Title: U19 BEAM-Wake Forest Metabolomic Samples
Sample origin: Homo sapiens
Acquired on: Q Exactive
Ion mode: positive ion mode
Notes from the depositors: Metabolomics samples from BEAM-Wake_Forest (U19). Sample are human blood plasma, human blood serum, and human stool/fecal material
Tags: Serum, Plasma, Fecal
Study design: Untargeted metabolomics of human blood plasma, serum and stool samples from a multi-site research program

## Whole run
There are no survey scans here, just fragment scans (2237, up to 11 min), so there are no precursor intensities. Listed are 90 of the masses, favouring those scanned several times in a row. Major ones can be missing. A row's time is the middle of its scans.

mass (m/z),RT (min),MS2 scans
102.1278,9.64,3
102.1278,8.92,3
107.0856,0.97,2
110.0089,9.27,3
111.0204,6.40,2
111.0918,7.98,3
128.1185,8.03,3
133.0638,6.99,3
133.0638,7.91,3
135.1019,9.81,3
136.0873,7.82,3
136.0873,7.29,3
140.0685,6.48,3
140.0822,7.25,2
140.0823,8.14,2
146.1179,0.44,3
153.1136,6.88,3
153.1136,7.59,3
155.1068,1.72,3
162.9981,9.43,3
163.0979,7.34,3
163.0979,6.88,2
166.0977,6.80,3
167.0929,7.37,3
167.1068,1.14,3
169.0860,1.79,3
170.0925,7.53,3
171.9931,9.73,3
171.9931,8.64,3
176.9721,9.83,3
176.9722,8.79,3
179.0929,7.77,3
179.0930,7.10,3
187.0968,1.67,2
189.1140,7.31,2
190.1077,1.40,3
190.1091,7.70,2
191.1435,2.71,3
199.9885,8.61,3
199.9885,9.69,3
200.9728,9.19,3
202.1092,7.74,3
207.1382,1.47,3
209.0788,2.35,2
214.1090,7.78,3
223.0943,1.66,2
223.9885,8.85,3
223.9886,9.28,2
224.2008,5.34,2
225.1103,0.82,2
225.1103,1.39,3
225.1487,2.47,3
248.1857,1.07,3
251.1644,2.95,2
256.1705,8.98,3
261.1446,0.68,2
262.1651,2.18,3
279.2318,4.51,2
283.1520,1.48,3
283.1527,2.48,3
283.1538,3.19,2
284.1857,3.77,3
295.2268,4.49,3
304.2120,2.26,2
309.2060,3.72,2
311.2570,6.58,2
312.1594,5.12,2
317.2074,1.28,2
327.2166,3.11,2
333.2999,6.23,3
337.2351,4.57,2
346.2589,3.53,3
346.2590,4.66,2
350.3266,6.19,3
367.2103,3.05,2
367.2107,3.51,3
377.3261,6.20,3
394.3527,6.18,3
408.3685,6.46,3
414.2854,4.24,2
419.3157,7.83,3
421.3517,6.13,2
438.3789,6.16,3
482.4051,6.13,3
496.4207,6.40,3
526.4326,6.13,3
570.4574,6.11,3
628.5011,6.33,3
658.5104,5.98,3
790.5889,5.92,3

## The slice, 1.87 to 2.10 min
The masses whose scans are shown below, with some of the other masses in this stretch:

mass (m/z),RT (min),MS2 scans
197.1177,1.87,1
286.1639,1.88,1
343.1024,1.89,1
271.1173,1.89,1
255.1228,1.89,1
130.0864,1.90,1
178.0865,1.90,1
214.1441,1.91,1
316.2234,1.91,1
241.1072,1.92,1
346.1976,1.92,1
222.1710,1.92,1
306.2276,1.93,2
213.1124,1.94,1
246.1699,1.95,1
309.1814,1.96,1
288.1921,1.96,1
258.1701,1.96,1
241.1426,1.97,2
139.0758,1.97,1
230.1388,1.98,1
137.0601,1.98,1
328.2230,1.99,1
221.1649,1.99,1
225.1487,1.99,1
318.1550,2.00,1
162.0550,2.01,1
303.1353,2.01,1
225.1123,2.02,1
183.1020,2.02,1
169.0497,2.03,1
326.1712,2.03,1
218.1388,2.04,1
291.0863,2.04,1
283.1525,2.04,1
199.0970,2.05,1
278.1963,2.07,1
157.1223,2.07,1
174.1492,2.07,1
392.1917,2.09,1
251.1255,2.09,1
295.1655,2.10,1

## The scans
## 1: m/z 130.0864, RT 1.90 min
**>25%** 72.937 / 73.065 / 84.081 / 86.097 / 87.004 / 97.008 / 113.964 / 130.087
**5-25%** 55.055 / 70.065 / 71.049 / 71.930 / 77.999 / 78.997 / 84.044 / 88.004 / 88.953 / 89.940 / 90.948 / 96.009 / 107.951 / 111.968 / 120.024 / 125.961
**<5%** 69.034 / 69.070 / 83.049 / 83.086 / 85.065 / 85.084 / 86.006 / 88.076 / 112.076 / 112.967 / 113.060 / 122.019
Tentative composition C6H12NO2+. Much of the strong signal is not assigned to this ion.

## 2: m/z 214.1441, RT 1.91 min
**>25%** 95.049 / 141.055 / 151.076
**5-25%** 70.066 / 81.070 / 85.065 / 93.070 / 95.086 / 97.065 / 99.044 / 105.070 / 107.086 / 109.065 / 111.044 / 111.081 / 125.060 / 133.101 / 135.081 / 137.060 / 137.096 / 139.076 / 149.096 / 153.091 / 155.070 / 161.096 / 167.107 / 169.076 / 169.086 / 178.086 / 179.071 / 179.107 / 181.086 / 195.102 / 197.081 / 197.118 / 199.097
Tentative composition C11H20NO3+. Estimated probability 0.86.
Peaks: 197.118 C11H17O3+ loss of NH3 | 179.107 C11H15O2+ loss of H2O + NH3 | 169.086 C9H13O3+ loss of C2H7N | 167.107 C10H15O2+ loss of CH5NO | 161.096 C11H13O+ loss of 2 H2O + NH3 | 155.070 C8H11O3+ loss of C3H9N | 153.091 C9H13O2+ loss of C2H7NO | 151.076 C9H11O2+ | 149.096 C10H13O+ | 141.055 C7H9O3+ loss of C4H11N | 139.076 C8H11O2+ loss of C3H9NO | 137.096 C9H13O+ loss of C2H7NO2 | 137.060 C8H9O2+ | 135.081 C9H11O+ | 133.101 C10H13+ | 125.060 C7H9O2+ loss of C4H11NO | 111.081 C7H11O+ | 111.044 C6H7O2+ | 109.065 C7H9O+ | 107.086 C8H11+ | 105.070 C8H9+ | 99.044 C5H7O2+ | 97.065 C6H9O+ | 95.086 C7H11+ | 95.049 C6H7O+ | 93.070 C7H9+ | 85.065 C5H9O+ | 81.070 C6H9+ | 70.066 C4H8N+
Structure candidates for C11H16O3 [M+NH4]+, most likely first: 0.14 Loliolide, CC1(C)CC(O)CC2(C)OC(=O)C=C12 | 0.86 other

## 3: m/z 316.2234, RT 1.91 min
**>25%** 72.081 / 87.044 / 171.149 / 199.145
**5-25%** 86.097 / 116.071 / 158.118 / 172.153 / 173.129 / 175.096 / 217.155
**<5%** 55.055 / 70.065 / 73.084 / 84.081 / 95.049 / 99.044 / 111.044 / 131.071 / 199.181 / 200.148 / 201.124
Tentatively CC(C)C(N)C(=O)NC(C(=O)NC(C(=O)O)C(C)C)C(C)C or a related isomer (C15H29N3O4, [M+H]+). Estimated probability 0.70. Class: Polypeptides.
Peaks: 217.155 C10H21N2O3+ loss of C5H9NO | 199.145 C10H19N2O2+ | 175.096 C8H15O4+ | 173.129 C8H17N2O2+ | 171.149 C9H19N2O+ | 158.118 C8H16NO2+ | 116.071 C5H10NO2+ | 87.044 C4H7O2+ | 86.097 C5H12N+ | 72.081 C4H10N+ | 70.065 C4H8N+

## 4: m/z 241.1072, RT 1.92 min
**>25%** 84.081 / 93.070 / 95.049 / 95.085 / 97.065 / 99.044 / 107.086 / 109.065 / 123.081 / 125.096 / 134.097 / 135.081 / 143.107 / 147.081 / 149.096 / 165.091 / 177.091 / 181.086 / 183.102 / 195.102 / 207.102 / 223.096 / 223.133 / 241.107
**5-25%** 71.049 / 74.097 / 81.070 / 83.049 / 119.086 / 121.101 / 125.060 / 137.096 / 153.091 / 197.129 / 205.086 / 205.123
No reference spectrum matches. Formula: undetermined. Neutral losses: H2O to 223.096, C2H4O2 to 181.086, CH2O2 + H2O to 177.091, C6H10O4 to 95.049. Fragments with one fitting formula: 153.091 C9H13O2+, 149.096 C10H13O+, 143.107 C8H15O2+, 137.096 C9H13O+, 135.081 C9H11O+, 134.097 C9H12N+, 125.096 C8H13O+, 125.060 C7H9O2+, 123.081 C8H11O+, 121.101 C9H13+, 119.086 C9H11+, 109.065 C7H9O+, 107.086 C8H11+, 99.044 C5H7O2+, 97.065 C6H9O+, 95.085 C7H11+, 95.049 C6H7O+, 93.070 C7H9+, 84.081 C5H10N+, 83.049 C5H7O+, 81.070 C6H9+, 74.097 C4H12N+, 71.049 C4H7O+. Often a marker: 84.081 (lysine or pipecolate immonium); isomers are possible.

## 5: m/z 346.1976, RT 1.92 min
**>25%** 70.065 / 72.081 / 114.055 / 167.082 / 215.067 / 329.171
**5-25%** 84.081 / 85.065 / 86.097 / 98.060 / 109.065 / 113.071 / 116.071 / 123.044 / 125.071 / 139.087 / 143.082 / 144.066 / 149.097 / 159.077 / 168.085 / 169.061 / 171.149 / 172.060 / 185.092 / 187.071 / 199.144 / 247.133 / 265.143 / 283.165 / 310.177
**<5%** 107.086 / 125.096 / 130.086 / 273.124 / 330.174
Ion C15H28N3O6+, likely [M+H]+ of C15H27N3O6; structure open. Estimated probability 0.89.
Peaks: 329.171 C15H25N2O6+ loss of NH3 | 310.177 C15H24N3O4+ loss of 2 H2O | 283.165 C14H23N2O4+ loss of CH5NO2 | 215.067 C8H11N2O5+ | 199.144 C10H19N2O2+ | 187.071 C7H11N2O4+ | 185.092 C8H13N2O3+ | 172.060 C7H10NO4+ | 171.149 C9H19N2O+ | 169.061 C7H9N2O3+ | 167.082 C8H11N2O2+ | 159.077 C6H11N2O3+ | 149.097 C10H13O+ | 144.066 C6H10NO3+ | 143.082 C6H11N2O2+ | 139.087 C7H11N2O+ | 130.086 C6H12NO2+ | 125.096 C8H13O+ | 125.071 C6H9N2O+ | 123.044 C7H7O2+ | 116.071 C5H10NO2+ | 114.055 C5H8NO2+ | 113.071 C5H9N2O+ | 109.065 C7H9O+ | 107.086 C8H11+ | 98.060 C5H8NO+ | 86.097 C5H12N+ | 85.065 C5H9O+ | 84.081 C5H10N+ | 72.081 C4H10N+ | 70.065 C4H8N+

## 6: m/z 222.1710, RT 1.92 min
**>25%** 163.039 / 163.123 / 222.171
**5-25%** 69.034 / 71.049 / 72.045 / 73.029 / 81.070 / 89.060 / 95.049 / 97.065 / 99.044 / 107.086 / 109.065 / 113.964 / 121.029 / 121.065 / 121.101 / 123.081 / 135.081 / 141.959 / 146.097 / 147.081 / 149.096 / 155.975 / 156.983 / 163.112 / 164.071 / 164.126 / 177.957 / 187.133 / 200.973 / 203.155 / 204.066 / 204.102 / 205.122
Composition C11H20N5+; not identified further. This scan alone may not settle the call.

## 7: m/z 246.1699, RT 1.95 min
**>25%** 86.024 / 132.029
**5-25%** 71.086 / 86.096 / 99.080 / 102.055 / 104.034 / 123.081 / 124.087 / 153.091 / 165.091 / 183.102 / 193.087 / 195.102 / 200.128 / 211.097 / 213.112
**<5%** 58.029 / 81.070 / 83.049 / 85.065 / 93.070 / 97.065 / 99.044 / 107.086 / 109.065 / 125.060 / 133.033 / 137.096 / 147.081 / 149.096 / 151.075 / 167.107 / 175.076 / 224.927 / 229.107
Tentative composition C12H24NO4+. Estimated probability 0.87.
Peaks: 200.128 C10H18NO3+ loss of C2H6O | 183.102 C10H15O3+ | 167.107 C10H15O2+ | 165.091 C10H13O2+ | 153.091 C9H13O2+ | 132.029 C4H6NO4+ | 123.081 C8H11O+ | 104.034 C3H6NO3+ | 102.055 C4H8NO2+ | 99.080 C6H11O+ | 99.044 C5H7O2+ | 86.096 C5H12N+ | 86.024 C3H4NO2+ | 85.065 C5H9O+ | 71.086 C5H11+

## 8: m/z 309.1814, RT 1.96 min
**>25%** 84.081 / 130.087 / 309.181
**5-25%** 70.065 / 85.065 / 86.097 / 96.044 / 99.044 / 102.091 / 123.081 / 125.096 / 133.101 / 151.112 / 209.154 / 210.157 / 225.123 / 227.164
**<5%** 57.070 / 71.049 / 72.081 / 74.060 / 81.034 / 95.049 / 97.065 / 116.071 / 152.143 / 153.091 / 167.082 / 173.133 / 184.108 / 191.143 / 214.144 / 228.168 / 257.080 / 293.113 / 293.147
Ion C16H25N2O4+, likely [M+H]+ of C16H24N2O4; structure open. This scan alone may not settle the call. Estimated probability 0.73.
Peaks: 309.181 C16H25N2O4+ (precursor) | 227.164 C13H23O3+ loss of C3H2N2O | 225.123 C11H17N2O3+ loss of C5H8O | 214.144 C11H20NO3+ loss of C5H5NO | 209.154 C13H21O2+ | 191.143 C13H19O+ | 173.133 C13H17+ | 167.082 C8H11N2O2+ | 153.091 C9H13O2+ | 152.143 C10H18N+ | 151.112 C10H15O+ | 133.101 C10H13+ | 130.087 C6H12NO2+ | 125.096 C8H13O+ | 123.081 C8H11O+ | 116.071 C5H10NO2+ | 102.091 C5H12NO+ | 99.044 C5H7O2+ | 97.065 C6H9O+ | 96.044 C5H6NO+ | 95.049 C6H7O+ | 86.097 C5H12N+ | 85.065 C5H9O+ | 84.081 C5H10N+ | 81.034 C5H5O+ | 74.060 C3H8NO+ | 72.081 C4H10N+ | 71.049 C4H7O+ | 70.065 C4H8N+ | 57.070 C4H9+

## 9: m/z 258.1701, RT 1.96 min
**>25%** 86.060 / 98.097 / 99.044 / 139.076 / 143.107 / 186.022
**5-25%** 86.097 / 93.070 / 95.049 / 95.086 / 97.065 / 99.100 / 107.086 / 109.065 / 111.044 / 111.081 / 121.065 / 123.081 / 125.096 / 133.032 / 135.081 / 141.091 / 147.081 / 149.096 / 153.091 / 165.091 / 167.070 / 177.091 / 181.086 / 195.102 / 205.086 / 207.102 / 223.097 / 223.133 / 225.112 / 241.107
Tentative composition C13H24NO4+. Estimated probability 0.81.
Peaks: 223.133 C13H19O3+ loss of H2O + NH3 | 195.102 C11H15O3+ | 181.086 C10H13O3+ | 177.091 C11H13O2+ | 165.091 C10H13O2+ | 153.091 C9H13O2+ | 149.096 C10H13O+ | 147.081 C10H11O+ | 143.107 C8H15O2+ | 141.091 C8H13O2+ | 139.076 C8H11O2+ | 135.081 C9H11O+ | 125.096 C8H13O+ | 123.081 C8H11O+ | 121.065 C8H9O+ | 111.081 C7H11O+ | 111.044 C6H7O2+ | 109.065 C7H9O+ | 107.086 C8H11+ | 99.044 C5H7O2+ | 98.097 C6H12N+ | 97.065 C6H9O+ | 95.086 C7H11+ | 95.049 C6H7O+ | 93.070 C7H9+ | 86.097 C5H12N+ | 86.060 C4H8NO+

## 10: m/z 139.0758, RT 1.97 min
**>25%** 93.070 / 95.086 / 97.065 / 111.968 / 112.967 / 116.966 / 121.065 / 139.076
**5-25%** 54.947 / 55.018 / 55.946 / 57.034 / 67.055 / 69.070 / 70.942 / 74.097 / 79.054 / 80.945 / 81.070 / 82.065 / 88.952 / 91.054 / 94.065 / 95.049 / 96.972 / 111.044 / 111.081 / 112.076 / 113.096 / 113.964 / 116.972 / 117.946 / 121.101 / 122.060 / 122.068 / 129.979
Ion C8H11O2+, likely [M+H]+ of C8H10O2; structure open.

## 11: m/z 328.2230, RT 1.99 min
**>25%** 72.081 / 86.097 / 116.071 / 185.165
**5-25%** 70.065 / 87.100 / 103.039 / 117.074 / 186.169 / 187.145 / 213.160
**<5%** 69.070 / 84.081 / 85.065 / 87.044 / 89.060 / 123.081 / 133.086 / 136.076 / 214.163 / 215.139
Ion C16H30N3O4+, likely [M+H]+ of C16H29N3O4; structure open. Estimated probability 0.98. Class: Carboxylic acids and derivatives.
Peaks: 213.160 C11H21N2O2+ | 187.145 C9H19N2O2+ | 185.165 C10H21N2O+ | 136.076 C8H10NO+ | 116.071 C5H10NO2+ | 103.039 C4H7O3+ | 86.097 C5H12N+ | 85.065 C5H9O+ | 72.081 C4H10N+ | 70.065 C4H8N+
Structure candidates for C16H29N3O4 [M+H]+, most likely first: 0.10 Ile-Val-Pro, CCC(C)C(N)C(=O)NC(C(=O)N1CCCC1C(=O)O)C(C)C | 0.08 Val-Ile-Pro, CCC(C)C(NC(=O)C(N)C(C)C)C(=O)N1CCCC1C(=O)O | 0.06 Leu-Val-Pro, CC(C)CC(N)C(=O)NC(C(=O)N1CCCC1C(=O)O)C(C)C | 0.04 Val-Leu-Pro, CC(C)CC(NC(=O)C(N)C(C)C)C(=O)N1CCCC1C(=O)O | 0.72 other

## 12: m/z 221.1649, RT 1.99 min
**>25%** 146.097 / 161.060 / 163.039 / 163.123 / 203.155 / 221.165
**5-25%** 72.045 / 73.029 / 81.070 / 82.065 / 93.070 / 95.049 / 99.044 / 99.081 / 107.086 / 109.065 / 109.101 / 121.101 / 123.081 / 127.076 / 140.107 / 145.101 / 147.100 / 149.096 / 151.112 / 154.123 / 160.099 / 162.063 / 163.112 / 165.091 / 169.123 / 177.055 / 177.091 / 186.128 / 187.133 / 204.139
Ion C13H21N2O+, likely [M+H]+ of C13H20N2O; structure open. Estimated probability 0.83.
Peaks: 221.165 C13H21N2O+ (precursor) | 204.139 C13H18NO+ loss of NH3 | 203.155 C13H19N2+ loss of H2O | 186.128 C13H16N+ loss of H2O + NH3 | 163.123 C10H15N2+ loss of C3H6O | 163.112 C11H15O+ loss of C2H6N2 | 160.099 C10H12N2+• | 154.123 C9H16NO+ loss of C4H5N | 151.112 C10H15O+ loss of C3H6N2 | 149.096 C10H13O+ loss of C3H8N2 | 146.097 C10H12N+ loss of C3H9NO | 145.101 C11H13+ loss of C2H8N2O | 140.107 C8H14NO+ loss of C5H7N | 123.081 C8H11O+ loss of C5H10N2 | 121.101 C9H13+ | 109.101 C8H13+ | 109.065 C7H9O+ | 107.086 C8H11+ | 99.081 C6H11O+ | 95.049 C6H7O+ | 93.070 C7H9+ | 82.065 C5H8N+ | 81.070 C6H9+ | 72.045 C3H6NO+

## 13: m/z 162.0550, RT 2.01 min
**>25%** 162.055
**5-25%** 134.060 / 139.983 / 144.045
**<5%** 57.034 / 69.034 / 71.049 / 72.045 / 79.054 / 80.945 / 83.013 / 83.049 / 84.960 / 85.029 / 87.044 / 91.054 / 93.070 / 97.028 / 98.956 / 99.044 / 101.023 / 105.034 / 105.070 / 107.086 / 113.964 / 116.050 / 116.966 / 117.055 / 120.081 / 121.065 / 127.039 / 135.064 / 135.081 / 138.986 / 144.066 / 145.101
Ion C9H8NO2+, likely [M+H]+ of C9H7NO2; structure open. Estimated probability 0.73.
Peaks: 162.055 C9H8NO2+ (precursor) | 144.045 C9H6NO+ loss of H2O | 134.060 C8H8NO+ loss of CO | 116.050 C8H6N+ loss of CH2O2 | 105.034 C7H5O+ loss of C2H3NO | 97.028 C5H5O2+ loss of C4H3N | 91.054 C7H7+ loss of C2HNO2 | 85.029 C4H5O2+ loss of C5H3N | 83.013 C4H3O2+ loss of C5H5N | 79.054 C6H7+ loss of C3HNO2 | 69.034 C4H5O+ loss of C5H3NO | 57.034 C3H5O+

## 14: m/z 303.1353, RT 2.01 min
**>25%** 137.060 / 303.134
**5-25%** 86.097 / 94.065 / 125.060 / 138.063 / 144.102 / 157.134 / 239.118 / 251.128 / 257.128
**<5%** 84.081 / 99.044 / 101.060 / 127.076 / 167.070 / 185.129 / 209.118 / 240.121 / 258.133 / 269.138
Tentative composition C16H19N2O4+. Estimated probability 0.69.
Peaks: 303.134 C16H19N2O4+ (precursor) | 257.128 C15H17N2O2+ loss of CH2O2 | 239.118 C15H15N2O+ loss of CH2O2 + H2O | 167.070 C9H11O3+ | 144.102 C7H14NO2+ | 137.060 C8H9O2+ | 125.060 C7H9O2+ | 94.065 C6H8N+ | 86.097 C5H12N+

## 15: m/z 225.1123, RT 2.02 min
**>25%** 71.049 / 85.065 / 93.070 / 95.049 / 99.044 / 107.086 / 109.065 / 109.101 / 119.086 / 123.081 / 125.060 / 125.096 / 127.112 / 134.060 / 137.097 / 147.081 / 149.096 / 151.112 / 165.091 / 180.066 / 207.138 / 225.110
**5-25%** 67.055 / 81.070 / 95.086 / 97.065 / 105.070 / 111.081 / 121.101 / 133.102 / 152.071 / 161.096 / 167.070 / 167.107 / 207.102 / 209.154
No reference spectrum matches. Formula: undetermined. Neutral losses: C2H4O2 to 165.091, CH2O2 + H2O to 161.096, C2H2O3 to 151.112, C5H8O4 to 93.070. Fragments with one fitting formula: 167.070 C9H11O3+, 165.091 C10H13O2+, 152.071 C8H10NO2+, 151.112 C10H15O+, 149.096 C10H13O+, 137.097 C9H13O+, 133.102 C10H13+, 127.112 C8H15O+, 125.096 C8H13O+, 125.060 C7H9O2+, 123.081 C8H11O+, 121.101 C9H13+, 119.086 C9H11+, 111.081 C7H11O+, 109.101 C8H13+, 109.065 C7H9O+, 107.086 C8H11+, 105.070 C8H9+, 99.044 C5H7O2+, 97.065 C6H9O+, 95.086 C7H11+, 95.049 C6H7O+, 93.070 C7H9+, 85.065 C5H9O+, 81.070 C6H9+, 71.049 C4H7O+, 67.055 C5H7+.

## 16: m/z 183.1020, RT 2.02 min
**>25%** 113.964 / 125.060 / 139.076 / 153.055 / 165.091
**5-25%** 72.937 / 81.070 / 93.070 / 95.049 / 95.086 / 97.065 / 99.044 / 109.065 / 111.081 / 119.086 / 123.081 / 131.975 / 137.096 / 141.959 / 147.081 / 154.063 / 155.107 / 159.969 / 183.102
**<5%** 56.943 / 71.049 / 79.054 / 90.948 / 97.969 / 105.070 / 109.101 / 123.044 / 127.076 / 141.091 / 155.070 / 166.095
Ion C10H15O3+, likely [M+H]+ of C10H14O3; structure open. Estimated probability 0.80.
Peaks: 183.102 C10H15O3+ (precursor) | 165.091 C10H13O2+ loss of H2O | 155.107 C9H15O2+ loss of CO | 155.070 C8H11O3+ loss of C2H4 | 153.055 C8H9O3+ loss of C2H6 | 147.081 C10H11O+ loss of 2 H2O | 139.076 C8H11O2+ loss of C2H4O | 137.096 C9H13O+ loss of CH2O2 | 127.076 C7H11O2+ loss of C3H4O | 125.060 C7H9O2+ loss of C3H6O | 123.081 C8H11O+ loss of C2H4O2 | 119.086 C9H11+ loss of CH2O2 + H2O | 111.081 C7H11O+ loss of C3H4O2 | 109.101 C8H13+ loss of C2H2O3 | 109.065 C7H9O+ loss of C3H6O2 | 105.070 C8H9+ loss of C2H6O3 | 99.044 C5H7O2+ loss of C5H8O | 97.065 C6H9O+ loss of C4H6O2 | 95.086 C7H11+ loss of C3H4O3 | 95.049 C6H7O+ loss of C4H8O2 | 93.070 C7H9+ loss of C3H6O3 | 81.070 C6H9+ | 71.049 C4H7O+

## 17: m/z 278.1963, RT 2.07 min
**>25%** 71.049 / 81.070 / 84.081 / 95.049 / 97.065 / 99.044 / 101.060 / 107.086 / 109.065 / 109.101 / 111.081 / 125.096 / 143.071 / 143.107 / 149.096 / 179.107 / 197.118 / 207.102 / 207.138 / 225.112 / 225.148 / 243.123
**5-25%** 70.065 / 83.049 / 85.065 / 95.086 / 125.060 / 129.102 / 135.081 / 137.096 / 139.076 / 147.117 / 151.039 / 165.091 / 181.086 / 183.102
Tentative composition C13H28NO5+. Estimated probability 0.81.
Peaks: 225.148 C13H21O3+ loss of 2 H2O + NH3 | 207.138 C13H19O2+ | 197.118 C11H17O3+ | 183.102 C10H15O3+ | 179.107 C11H15O2+ | 165.091 C10H13O2+ | 149.096 C10H13O+ | 147.117 C11H15+ | 143.107 C8H15O2+ | 143.071 C7H11O3+ | 139.076 C8H11O2+ | 137.096 C9H13O+ | 135.081 C9H11O+ | 125.096 C8H13O+ | 125.060 C7H9O2+ | 111.081 C7H11O+ | 109.101 C8H13+ | 109.065 C7H9O+ | 107.086 C8H11+ | 101.060 C5H9O2+ | 99.044 C5H7O2+ | 97.065 C6H9O+ | 95.086 C7H11+ | 95.049 C6H7O+ | 85.065 C5H9O+ | 83.049 C5H7O+ | 81.070 C6H9+ | 71.049 C4H7O+

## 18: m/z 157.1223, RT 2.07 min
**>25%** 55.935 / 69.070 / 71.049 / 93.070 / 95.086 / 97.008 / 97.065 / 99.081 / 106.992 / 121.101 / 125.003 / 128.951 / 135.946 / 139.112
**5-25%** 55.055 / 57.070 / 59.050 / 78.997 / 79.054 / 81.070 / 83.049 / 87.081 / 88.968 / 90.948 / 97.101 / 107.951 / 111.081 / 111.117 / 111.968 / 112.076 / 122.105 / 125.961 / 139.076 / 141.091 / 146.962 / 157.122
Ion C9H17O2+, likely [M+H]+ of C9H16O2; structure open. Estimated probability 0.96.
Peaks: 157.122 C9H17O2+ (precursor) | 141.091 C8H13O2+ loss of CH4 | 139.112 C9H15O+ loss of H2O | 121.101 C9H13+ loss of 2 H2O | 111.117 C8H15+ loss of CH2O2 | 111.081 C7H11O+ loss of C2H6O | 99.081 C6H11O+ loss of C3H6O | 97.101 C7H13+ loss of C2H4O2 | 97.065 C6H9O+ loss of C3H8O | 95.086 C7H11+ loss of C2H6O2 | 93.070 C7H9+ | 87.081 C5H11O+ loss of C4H6O | 83.049 C5H7O+ loss of C4H10O | 81.070 C6H9+ loss of C3H8O2 | 79.054 C6H7+ | 71.049 C4H7O+ loss of C5H10O | 69.070 C5H9+ loss of C4H8O2 | 59.050 C3H7O+ loss of C6H10O | 57.070 C4H9+ | 55.055 C4H7+
Structure candidates for C9H16O2 [M+H]+, most likely first: 0.20 Delta-nonalactone, CCCCC1CCCC(=O)O1 | 0.04 Hept-trans-2-en-1-yl acetate, CCCCC=CCOC(C)=O | 0.04 3-Methyl-4-octanolide, CCCCC1OC(=O)CC1C | 0.03 Allyl hexanoate, C=CCOC(=O)CCCCC | 0.03 -Nonanolactone, CCCCCC1CCC(=O)O1 | 0.66 other

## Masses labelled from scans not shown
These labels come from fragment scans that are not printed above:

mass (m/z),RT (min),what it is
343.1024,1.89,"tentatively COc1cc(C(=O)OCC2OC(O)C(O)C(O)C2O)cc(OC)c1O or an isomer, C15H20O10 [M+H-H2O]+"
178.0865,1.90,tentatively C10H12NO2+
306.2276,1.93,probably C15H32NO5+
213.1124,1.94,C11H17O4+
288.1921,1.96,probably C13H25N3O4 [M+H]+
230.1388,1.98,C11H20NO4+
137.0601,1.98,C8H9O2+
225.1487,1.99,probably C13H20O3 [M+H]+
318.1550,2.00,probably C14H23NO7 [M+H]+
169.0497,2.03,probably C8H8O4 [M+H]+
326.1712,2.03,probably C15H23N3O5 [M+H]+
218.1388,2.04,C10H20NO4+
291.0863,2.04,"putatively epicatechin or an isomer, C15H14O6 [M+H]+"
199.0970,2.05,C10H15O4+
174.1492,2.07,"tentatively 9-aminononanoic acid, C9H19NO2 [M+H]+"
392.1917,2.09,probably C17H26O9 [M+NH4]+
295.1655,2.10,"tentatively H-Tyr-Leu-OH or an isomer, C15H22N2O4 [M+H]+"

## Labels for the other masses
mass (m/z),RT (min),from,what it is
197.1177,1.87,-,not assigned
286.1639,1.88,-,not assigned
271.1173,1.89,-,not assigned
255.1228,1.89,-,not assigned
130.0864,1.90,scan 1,tentatively C6H12NO2+ (the spectrum may be mixed)
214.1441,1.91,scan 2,tentatively C11H20NO3+
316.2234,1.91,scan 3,"tentatively CC(C)C(N)C(=O)NC(C(=O)NC(C(=O)O)C(C)C)C(C)C or an isomer, C15H29N3O4 [M+H]+"
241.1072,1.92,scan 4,not assigned
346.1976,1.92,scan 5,probably C15H27N3O6 [M+H]+
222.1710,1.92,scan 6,probably C11H20N5+
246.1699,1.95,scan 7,tentatively C12H24NO4+
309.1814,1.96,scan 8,probably C16H24N2O4 [M+H]+
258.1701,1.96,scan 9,tentatively C13H24NO4+
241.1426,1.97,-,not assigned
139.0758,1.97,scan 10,probably C8H10O2 [M+H]+
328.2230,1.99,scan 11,probably C16H29N3O4 [M+H]+
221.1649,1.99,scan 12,probably C13H20N2O [M+H]+
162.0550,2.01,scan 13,probably C9H7NO2 [M+H]+
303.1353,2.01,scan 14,tentatively C16H19N2O4+
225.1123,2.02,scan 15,not assigned
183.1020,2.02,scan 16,probably C10H14O3 [M+H]+
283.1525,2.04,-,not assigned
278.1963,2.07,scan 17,tentatively C13H28NO5+
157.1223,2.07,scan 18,probably C9H16O2 [M+H]+
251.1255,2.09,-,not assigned